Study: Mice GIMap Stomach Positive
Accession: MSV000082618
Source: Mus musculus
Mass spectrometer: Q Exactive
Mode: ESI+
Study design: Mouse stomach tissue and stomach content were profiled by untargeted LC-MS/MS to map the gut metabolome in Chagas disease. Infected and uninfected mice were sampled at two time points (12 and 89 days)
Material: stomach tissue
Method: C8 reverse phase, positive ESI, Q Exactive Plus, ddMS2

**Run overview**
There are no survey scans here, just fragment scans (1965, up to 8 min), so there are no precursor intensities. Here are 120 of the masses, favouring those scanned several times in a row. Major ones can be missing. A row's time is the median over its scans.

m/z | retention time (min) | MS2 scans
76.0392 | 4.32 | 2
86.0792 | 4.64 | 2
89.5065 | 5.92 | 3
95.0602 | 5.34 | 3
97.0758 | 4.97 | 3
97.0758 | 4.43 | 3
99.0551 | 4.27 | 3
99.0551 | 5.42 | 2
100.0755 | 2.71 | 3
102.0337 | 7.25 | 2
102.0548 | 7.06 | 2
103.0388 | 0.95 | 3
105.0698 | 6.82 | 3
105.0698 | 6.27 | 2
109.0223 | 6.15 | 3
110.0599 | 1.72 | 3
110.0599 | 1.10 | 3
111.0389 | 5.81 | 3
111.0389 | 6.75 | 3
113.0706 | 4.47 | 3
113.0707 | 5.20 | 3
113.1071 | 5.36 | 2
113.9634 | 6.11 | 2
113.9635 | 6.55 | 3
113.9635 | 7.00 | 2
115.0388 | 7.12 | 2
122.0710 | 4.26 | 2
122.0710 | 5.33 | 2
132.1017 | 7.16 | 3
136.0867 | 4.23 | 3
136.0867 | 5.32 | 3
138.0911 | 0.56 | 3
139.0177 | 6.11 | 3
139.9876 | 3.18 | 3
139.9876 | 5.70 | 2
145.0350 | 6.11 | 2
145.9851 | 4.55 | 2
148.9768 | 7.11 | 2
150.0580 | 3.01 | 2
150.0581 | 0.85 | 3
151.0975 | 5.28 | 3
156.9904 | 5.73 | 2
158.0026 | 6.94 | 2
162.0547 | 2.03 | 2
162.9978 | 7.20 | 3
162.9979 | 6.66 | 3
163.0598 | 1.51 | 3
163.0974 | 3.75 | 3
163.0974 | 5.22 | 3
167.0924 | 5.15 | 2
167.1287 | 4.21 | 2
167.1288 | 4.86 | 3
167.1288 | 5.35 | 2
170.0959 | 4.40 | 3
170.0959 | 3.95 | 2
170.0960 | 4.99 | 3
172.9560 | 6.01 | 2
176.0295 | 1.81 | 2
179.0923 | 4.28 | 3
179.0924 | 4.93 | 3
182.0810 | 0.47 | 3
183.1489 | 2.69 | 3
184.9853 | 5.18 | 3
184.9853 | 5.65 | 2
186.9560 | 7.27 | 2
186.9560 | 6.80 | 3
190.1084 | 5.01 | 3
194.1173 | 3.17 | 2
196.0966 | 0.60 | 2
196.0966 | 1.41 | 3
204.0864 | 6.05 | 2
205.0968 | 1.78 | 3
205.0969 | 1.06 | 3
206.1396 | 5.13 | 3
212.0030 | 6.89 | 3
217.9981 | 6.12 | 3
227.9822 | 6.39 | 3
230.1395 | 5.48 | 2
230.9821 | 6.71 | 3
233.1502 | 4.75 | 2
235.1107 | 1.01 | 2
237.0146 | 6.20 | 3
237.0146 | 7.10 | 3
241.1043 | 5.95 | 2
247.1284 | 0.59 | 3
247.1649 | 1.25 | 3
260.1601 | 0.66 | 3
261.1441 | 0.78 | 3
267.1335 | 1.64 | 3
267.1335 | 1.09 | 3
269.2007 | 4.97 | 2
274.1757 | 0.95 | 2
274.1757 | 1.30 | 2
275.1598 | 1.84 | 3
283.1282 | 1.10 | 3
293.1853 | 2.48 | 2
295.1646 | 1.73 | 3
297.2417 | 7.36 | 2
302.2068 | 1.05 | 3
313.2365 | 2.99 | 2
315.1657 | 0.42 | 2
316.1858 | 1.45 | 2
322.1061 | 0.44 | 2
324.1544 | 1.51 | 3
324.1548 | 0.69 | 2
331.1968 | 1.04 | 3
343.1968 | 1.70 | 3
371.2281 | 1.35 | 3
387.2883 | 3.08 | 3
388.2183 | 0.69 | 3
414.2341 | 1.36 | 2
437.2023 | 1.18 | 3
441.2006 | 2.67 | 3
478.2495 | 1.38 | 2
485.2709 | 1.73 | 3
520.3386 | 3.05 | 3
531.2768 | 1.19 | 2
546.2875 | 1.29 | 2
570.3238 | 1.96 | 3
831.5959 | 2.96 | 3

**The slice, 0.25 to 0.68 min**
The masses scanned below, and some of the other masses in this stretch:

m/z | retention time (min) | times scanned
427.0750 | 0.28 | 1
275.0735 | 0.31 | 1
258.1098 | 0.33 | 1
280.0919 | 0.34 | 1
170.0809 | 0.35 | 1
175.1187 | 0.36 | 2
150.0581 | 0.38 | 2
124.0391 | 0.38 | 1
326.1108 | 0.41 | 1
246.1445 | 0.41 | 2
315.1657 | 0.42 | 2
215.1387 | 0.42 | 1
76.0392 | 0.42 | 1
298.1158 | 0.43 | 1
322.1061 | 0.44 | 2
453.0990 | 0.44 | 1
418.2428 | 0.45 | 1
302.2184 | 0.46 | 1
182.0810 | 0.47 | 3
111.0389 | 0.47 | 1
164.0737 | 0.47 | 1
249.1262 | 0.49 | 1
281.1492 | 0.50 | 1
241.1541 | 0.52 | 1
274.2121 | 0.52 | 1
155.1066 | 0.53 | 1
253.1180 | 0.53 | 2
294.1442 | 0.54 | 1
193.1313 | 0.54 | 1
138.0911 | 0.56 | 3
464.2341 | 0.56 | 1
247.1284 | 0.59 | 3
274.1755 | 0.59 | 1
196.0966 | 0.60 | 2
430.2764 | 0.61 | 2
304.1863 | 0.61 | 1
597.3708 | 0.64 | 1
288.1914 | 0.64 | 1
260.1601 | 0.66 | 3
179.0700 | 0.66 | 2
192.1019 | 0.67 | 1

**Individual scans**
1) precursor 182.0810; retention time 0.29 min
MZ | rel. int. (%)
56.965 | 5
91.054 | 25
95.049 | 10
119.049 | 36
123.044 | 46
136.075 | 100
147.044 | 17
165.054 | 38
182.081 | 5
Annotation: Composition C9H12NO3+; not identified further. Class: Carboxylic acids and derivatives.
Peaks: m/z 182.081 precursor; m/z 165.054 C9H9O3+; m/z 147.044 C9H7O2+; m/z 136.075 C8H10NO+; m/z 123.044 C7H7O2+; m/z 119.049 C8H7O+; m/z 95.049 C6H7O+; m/z 91.054 C7H7+

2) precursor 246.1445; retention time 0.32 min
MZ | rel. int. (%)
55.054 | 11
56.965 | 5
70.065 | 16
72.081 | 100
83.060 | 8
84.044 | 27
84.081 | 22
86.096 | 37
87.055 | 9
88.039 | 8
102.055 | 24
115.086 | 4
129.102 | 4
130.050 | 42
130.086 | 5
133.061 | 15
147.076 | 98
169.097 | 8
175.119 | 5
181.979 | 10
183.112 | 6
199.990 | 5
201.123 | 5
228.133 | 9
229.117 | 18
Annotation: Ion C10H20N3O4+, likely [M+H]+ of C10H19N3O4; structure open. Class: Carboxylic acids and derivatives.
Peaks: m/z 229.117 C10H17N2O4+; m/z 228.133 C10H18N3O3+; m/z 201.123 C9H17N2O3+; m/z 183.112 C9H15N2O2+; m/z 169.097 C8H13N2O2+; m/z 147.076 C5H11N2O3+; m/z 133.061 C4H9N2O3+; m/z 130.086 C6H12NO2+; m/z 130.050 C5H8NO3+; m/z 129.102 C6H13N2O+; m/z 115.086 C5H11N2O+; m/z 102.055 C4H8NO2+; m/z 88.039 C3H6NO2+; m/z 87.055 C3H7N2O+; m/z 86.096 C5H12N+; m/z 84.081 C5H10N+; m/z 84.044 C4H6NO+; m/z 83.060 C4H7N2+; m/z 72.081 C4H10N+; m/z 70.065 C4H8N+; m/z 55.054 C4H7+
Candidates for C10H19N3O4 [M+H]+, with the chance of each: 0.10 H-Val-Gln-OH, CC(C)C(N)C(=O)NC(CCC(N)=O)C(=O)O; 0.03 COC(=O)C(CC(N)=O)NC(=O)C(N)C(C)C (in silico); 0.87 not listed

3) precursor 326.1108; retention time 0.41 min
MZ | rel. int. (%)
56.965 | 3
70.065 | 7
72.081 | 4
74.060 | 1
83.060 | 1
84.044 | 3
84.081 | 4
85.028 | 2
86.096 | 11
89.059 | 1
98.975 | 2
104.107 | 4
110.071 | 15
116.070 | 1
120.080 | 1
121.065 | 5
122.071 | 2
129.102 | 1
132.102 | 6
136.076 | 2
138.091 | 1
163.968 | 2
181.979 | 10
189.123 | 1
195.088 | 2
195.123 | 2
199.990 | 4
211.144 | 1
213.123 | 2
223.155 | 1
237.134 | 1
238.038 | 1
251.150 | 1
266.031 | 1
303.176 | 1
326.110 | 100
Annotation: Ion C12H21KN3O5+, likely [M+K]+ of C12H21N3O5; structure open. This ion alone may not settle the call.
Peaks: m/z 326.110 precursor; m/z 238.038 C11H9KN3O+; m/z 213.123 C10H17N2O3+; m/z 211.144 C11H19N2O2+; m/z 195.123 C8H19O5+; m/z 195.088 C10H13NO3+•; m/z 189.123 C8H17N2O3+; m/z 138.091 C8H12NO+; m/z 136.076 C8H10NO+; m/z 132.102 C6H14NO2+; m/z 129.102 C6H13N2O+; m/z 122.071 C6H8N3+; m/z 121.065 C8H9O+; m/z 120.080 C8H10N+; m/z 116.070 C5H10NO2+; m/z 110.071 C5H8N3+; m/z 104.107 C5H14NO+; m/z 89.059 C4H9O2+; m/z 86.096 C5H12N+; m/z 85.028 C4H5O2+; m/z 84.081 C5H10N+; m/z 84.044 C4H6NO+; m/z 83.060 C4H7N2+; m/z 74.060 C3H8NO+; m/z 72.081 C4H10N+; m/z 70.065 C4H8N+

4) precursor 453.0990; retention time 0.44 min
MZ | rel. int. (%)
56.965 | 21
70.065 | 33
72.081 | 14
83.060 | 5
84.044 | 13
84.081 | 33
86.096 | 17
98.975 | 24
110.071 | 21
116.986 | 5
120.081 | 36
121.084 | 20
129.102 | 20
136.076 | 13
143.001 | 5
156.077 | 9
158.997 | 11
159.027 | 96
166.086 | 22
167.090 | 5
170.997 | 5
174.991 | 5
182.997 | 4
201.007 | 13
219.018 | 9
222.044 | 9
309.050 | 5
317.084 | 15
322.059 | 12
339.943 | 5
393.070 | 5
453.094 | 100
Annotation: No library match. No formula scored well. Low-mass fragments fit 166.086 C9H12NO2+, 136.076 C8H10NO+, 129.102 C6H13N2O+, 120.081 C8H10N+, 110.071 C5H8N3+, 86.096 C5H12N+, 84.081 C5H10N+, 84.044 C4H6NO+, 83.060 C4H7N2+, 72.081 C4H10N+, 70.065 C4H8N+.

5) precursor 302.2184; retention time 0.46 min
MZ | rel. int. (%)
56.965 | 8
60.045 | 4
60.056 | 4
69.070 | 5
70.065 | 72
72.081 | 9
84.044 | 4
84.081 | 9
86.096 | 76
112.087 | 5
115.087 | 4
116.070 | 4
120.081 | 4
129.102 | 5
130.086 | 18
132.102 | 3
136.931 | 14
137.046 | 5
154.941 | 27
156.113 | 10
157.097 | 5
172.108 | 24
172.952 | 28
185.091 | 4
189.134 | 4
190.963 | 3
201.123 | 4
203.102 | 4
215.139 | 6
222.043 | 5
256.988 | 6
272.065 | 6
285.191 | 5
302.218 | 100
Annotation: Ion C13H28N5O3+, likely [M+H]+ of C13H27N5O3; structure open. Class: Carboxylic acids and derivatives.
Peaks: m/z 302.218 precursor; m/z 285.191 C13H25N4O3+; m/z 215.139 C10H19N2O3+; m/z 201.123 C9H17N2O3+; m/z 189.134 C7H17N4O2+; m/z 185.091 C8H13N2O3+; m/z 172.108 C7H14N3O2+; m/z 157.097 C7H13N2O2+; m/z 156.113 C7H14N3O+; m/z 137.046 C5H5N4O+; m/z 132.102 C6H14NO2+; m/z 130.086 C6H12NO2+; m/z 129.102 C6H13N2O+; m/z 120.081 C8H10N+; m/z 116.070 C5H10NO2+; m/z 115.087 C5H11N2O+; m/z 112.087 C5H10N3+; m/z 86.096 C5H12N+; m/z 84.081 C5H10N+; m/z 84.044 C4H6NO+; m/z 72.081 C4H10N+; m/z 70.065 C4H8N+; m/z 69.070 C5H9+; m/z 60.045 C2H6NO+

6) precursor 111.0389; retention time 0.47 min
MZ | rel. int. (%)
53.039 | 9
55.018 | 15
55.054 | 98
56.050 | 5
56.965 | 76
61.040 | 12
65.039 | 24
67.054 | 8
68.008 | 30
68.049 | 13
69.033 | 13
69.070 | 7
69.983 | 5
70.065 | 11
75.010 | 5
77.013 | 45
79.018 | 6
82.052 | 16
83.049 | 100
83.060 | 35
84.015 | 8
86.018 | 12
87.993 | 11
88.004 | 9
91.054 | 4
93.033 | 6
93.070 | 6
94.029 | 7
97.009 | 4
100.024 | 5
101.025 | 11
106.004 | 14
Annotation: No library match. No formula scored well.

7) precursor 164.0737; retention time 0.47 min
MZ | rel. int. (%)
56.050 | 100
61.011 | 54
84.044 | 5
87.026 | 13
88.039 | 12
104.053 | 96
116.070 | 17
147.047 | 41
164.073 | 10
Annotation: [M+H]+ of Methionine methyl ester (C6H13NO2S); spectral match. COC(=O)C(N)CCSC. Compound class: Organic acids and derivatives / Carboxylic acids and derivatives.
Peaks: m/z 164.073 precursor; m/z 147.047 C6H11O2S+; m/z 116.070 C5H10NO2+; m/z 104.053 C4H10NS+; m/z 88.039 C3H6NO2+; m/z 87.026 C4H7S+; m/z 84.044 C4H6NO+; m/z 61.011 C2H5S+; m/z 56.050 C3H6N+

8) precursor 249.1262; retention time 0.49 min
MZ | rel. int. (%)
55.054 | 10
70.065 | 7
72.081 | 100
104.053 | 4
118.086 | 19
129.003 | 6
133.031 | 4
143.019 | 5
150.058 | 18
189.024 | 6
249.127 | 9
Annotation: Level 3: C10H20N2O3S | [M+H]+ | CSCCC(NC(=O)C(N)C(C)C)C(=O)O or isomer. (Organic acids and derivatives > Carboxylic acids and derivatives).
Peaks: m/z 249.127 precursor; m/z 150.058 C5H12NO2S+; m/z 133.031 C5H9O2S+; m/z 104.053 C4H10NS+; m/z 72.081 C4H10N+; m/z 70.065 C4H8N+; m/z 55.054 C4H7+

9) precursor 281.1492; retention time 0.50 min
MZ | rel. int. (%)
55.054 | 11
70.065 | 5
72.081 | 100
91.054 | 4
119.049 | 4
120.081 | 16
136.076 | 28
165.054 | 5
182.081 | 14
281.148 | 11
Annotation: C14H20N2O4, seen as [M+H]+. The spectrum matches Val-Tyr, CC(C)C(N)C(=O)NC(Cc1ccc(O)cc1)C(=O)O (MSI level 2). Class: Organic acids and derivatives / Carboxylic acids and derivatives.
Peaks: m/z 281.148 precursor; m/z 182.081 C9H12NO3+ from *NC(Cc1ccc(O)cc1)C(=O)O; m/z 165.054 C9H9O3+ from *C(Cc1ccc(O)cc1)C(=O)O; m/z 136.076 C8H10NO+ tyrosine immonium; m/z 119.049 C8H7O+; m/z 91.054 C7H7+ benzyl/tropylium; m/z 72.081 C4H10N+ valine immonium; m/z 55.054 C4H7+

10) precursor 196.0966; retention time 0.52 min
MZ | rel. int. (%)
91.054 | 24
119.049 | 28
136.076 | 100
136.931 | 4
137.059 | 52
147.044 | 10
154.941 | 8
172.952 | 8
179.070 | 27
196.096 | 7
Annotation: [M+H]+ of Tyrosine methyl ester (C10H13NO3); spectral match. COC(=O)C(N)Cc1ccc(O)cc1. Compound class: Carboxylic acids and derivatives.
Peaks: m/z 196.096 precursor; m/z 179.070 C10H11O3+; m/z 147.044 C9H7O2+; m/z 137.059 C8H9O2+; m/z 136.076 C8H10NO+ tyrosine immonium; m/z 119.049 C8H7O+; m/z 91.054 C7H7+ benzyl/tropylium

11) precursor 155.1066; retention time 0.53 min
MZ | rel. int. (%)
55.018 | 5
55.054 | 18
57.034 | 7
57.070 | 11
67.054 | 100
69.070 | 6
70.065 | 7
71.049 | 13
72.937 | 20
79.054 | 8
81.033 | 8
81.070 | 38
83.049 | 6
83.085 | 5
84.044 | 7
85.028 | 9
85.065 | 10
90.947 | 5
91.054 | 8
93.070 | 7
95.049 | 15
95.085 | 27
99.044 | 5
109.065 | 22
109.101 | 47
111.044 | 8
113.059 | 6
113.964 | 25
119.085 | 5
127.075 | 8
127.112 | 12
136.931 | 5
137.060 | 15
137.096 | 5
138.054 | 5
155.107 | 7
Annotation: Ion C9H15O2+, likely [M+H]+ of C9H14O2; structure open.
Peaks: m/z 155.107 precursor; m/z 137.096 C9H13O+; m/z 127.112 C8H15O+; m/z 127.075 C7H11O2+; m/z 119.085 C9H11+; m/z 113.059 C6H9O2+; m/z 111.044 C6H7O2+; m/z 109.101 C8H13+; m/z 109.065 C7H9O+; m/z 99.044 C5H7O2+; m/z 95.085 C7H11+; m/z 95.049 C6H7O+; m/z 93.070 C7H9+; m/z 91.054 C7H7+; m/z 85.065 C5H9O+; m/z 85.028 C4H5O2+; m/z 83.085 C6H11+; m/z 83.049 C5H7O+; m/z 81.070 C6H9+; m/z 81.033 C5H5O+; m/z 79.054 C6H7+; m/z 71.049 C4H7O+; m/z 69.070 C5H9+; m/z 67.054 C5H7+; m/z 57.070 C4H9+; m/z 57.034 C3H5O+; m/z 55.054 C4H7+; m/z 55.018 C3H3O+

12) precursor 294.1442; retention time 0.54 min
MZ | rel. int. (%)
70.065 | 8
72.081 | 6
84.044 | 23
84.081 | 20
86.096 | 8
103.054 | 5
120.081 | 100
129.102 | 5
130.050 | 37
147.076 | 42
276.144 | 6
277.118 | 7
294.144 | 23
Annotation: Formula C14H19N3O4, ion [M+H]+. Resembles Phe-Gln (NC(=O)CCC(NC(=O)C(N)Cc1ccccc1)C(=O)O) but not peak for peak; possibly an isomer. Compound class: Organic acids and derivatives > Carboxylic acids and derivatives.
Peaks: m/z 294.144 precursor; m/z 277.118 C14H17N2O4+; m/z 147.076 C5H11N2O3+; m/z 130.050 C5H8NO3+; m/z 129.102 C6H13N2O+; m/z 120.081 C8H10N+; m/z 86.096 C5H12N+; m/z 84.081 C5H10N+; m/z 84.044 C4H6NO+

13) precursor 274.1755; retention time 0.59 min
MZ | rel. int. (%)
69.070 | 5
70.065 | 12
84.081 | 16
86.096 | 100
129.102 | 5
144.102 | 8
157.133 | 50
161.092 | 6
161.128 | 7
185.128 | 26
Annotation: Ion C12H24N3O4+, likely [M+H]+ of C12H23N3O4; structure open. Class: Polypeptides.
Peaks: m/z 185.128 C9H17N2O2+; m/z 161.128 C7H17N2O2+; m/z 161.092 C6H13N2O3+; m/z 157.133 C8H17N2O+; m/z 144.102 C7H14NO2+; m/z 129.102 C6H13N2O+; m/z 86.096 C5H12N+; m/z 84.081 C5H10N+; m/z 70.065 C4H8N+; m/z 69.070 C5H9+
Candidates for C12H23N3O4 [M+H]+, with the chance of each: 0.15 Ile-Ala-Ala, CCC(C)C(N)C(=O)NC(C)C(=O)NC(C)C(=O)O; 0.11 Leu-Ala-Ala, CC(C)CC(N)C(=O)NC(C)C(=O)NC(C)C(=O)O; 0.74 not listed

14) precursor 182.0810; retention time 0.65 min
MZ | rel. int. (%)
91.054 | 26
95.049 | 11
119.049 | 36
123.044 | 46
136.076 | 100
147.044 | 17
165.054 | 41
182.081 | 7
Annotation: Composition C9H12NO3+; not identified further. Class: Carboxylic acids and derivatives.
Peaks: m/z 182.081 precursor; m/z 165.054 C9H9O3+; m/z 147.044 C9H7O2+; m/z 136.076 C8H10NO+; m/z 123.044 C7H7O2+; m/z 119.049 C8H7O+; m/z 95.049 C6H7O+; m/z 91.054 C7H7+

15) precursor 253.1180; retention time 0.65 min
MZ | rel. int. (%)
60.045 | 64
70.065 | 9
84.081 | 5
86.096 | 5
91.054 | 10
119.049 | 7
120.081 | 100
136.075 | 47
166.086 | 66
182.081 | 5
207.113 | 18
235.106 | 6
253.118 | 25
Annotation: [M+H]+ of C12H16N2O4. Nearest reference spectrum Ser-phe, NC(CO)C(=O)NC(Cc1ccccc1)C(=O)O; the fit is partial, so an isomer is as likely. (Organic acids and derivatives / Carboxylic acids and derivatives).
Peaks: m/z 253.118 precursor; m/z 235.106 C12H15N2O3+; m/z 207.113 C11H15N2O2+; m/z 166.086 C9H12NO2+; m/z 136.075 C8H10NO+; m/z 120.081 C8H10N+; m/z 86.096 C5H12N+; m/z 84.081 C5H10N+; m/z 70.065 C4H8N+; m/z 60.045 C2H6NO+

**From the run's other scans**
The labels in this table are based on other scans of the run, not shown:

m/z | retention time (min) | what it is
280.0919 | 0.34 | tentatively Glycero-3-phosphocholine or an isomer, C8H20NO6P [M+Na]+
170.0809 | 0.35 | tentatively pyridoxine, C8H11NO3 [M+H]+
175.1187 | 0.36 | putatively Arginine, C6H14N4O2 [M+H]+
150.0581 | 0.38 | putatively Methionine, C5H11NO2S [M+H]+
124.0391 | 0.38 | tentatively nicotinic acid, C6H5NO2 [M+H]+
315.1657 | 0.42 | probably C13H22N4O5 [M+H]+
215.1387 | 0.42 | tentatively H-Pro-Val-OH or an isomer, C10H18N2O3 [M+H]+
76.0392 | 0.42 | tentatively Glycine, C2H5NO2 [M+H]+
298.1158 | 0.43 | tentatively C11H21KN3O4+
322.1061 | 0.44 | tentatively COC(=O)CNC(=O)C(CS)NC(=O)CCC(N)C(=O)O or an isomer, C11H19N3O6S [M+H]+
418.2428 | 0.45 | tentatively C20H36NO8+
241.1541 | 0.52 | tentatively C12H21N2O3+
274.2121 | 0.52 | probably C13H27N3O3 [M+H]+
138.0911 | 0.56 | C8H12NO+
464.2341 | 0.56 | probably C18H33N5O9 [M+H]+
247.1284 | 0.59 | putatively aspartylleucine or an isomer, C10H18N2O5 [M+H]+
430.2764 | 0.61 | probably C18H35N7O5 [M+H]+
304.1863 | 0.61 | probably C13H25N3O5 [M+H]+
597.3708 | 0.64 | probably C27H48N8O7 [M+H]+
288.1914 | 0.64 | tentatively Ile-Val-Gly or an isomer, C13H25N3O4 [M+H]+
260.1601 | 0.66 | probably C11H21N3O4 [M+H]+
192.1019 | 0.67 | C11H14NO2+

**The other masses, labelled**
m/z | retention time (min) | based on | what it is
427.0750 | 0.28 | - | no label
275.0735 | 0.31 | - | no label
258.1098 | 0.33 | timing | probably [M+H]+ of the molecule that gives 280.0919 (tentatively Glycero-3-phosphocholine or an isomer)
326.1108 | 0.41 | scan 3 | probably C12H21N3O5 [M+K]+
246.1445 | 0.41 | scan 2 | probably C10H19N3O4 [M+H]+
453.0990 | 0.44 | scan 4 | no label
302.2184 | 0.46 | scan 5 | probably C13H27N5O3 [M+H]+
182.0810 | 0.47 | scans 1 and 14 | C9H12NO3+
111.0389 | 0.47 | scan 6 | no label
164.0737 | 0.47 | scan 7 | putatively Methionine methyl ester, C6H13NO2S [M+H]+
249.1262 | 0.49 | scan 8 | tentatively CSCCC(NC(=O)C(N)C(C)C)C(=O)O or an isomer, C10H20N2O3S [M+H]+
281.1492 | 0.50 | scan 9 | putatively Val-Tyr, C14H20N2O4 [M+H]+
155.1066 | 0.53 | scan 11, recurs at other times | probably C9H14O2 [M+H]+ (perhaps background, or a peak's tail)
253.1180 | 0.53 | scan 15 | tentatively Ser-phe or an isomer, C12H16N2O4 [M+H]+
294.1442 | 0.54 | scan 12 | tentatively Phe-Gln or an isomer, C14H19N3O4 [M+H]+
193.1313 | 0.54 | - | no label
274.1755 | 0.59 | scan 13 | probably C12H23N3O4 [M+H]+
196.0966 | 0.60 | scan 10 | putatively Tyrosine methyl ester, C10H13NO3 [M+H]+
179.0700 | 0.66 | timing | probably [M+H-NH3]+ of the molecule that gives 196.0966 (putatively Tyrosine methyl ester)

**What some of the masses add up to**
- At 0.34 min, 2 masses probably come from one molecule, tentatively Glycero-3-phosphocholine or an isomer (C8H20NO6P): 280.0919 [M+Na]+ and 258.1098 [M+H]+.
- At 0.60 min, 2 masses probably come from one molecule, putatively Tyrosine methyl ester (C10H13NO3): 196.0966 [M+H]+ and 179.0700 [M+H-NH3]+.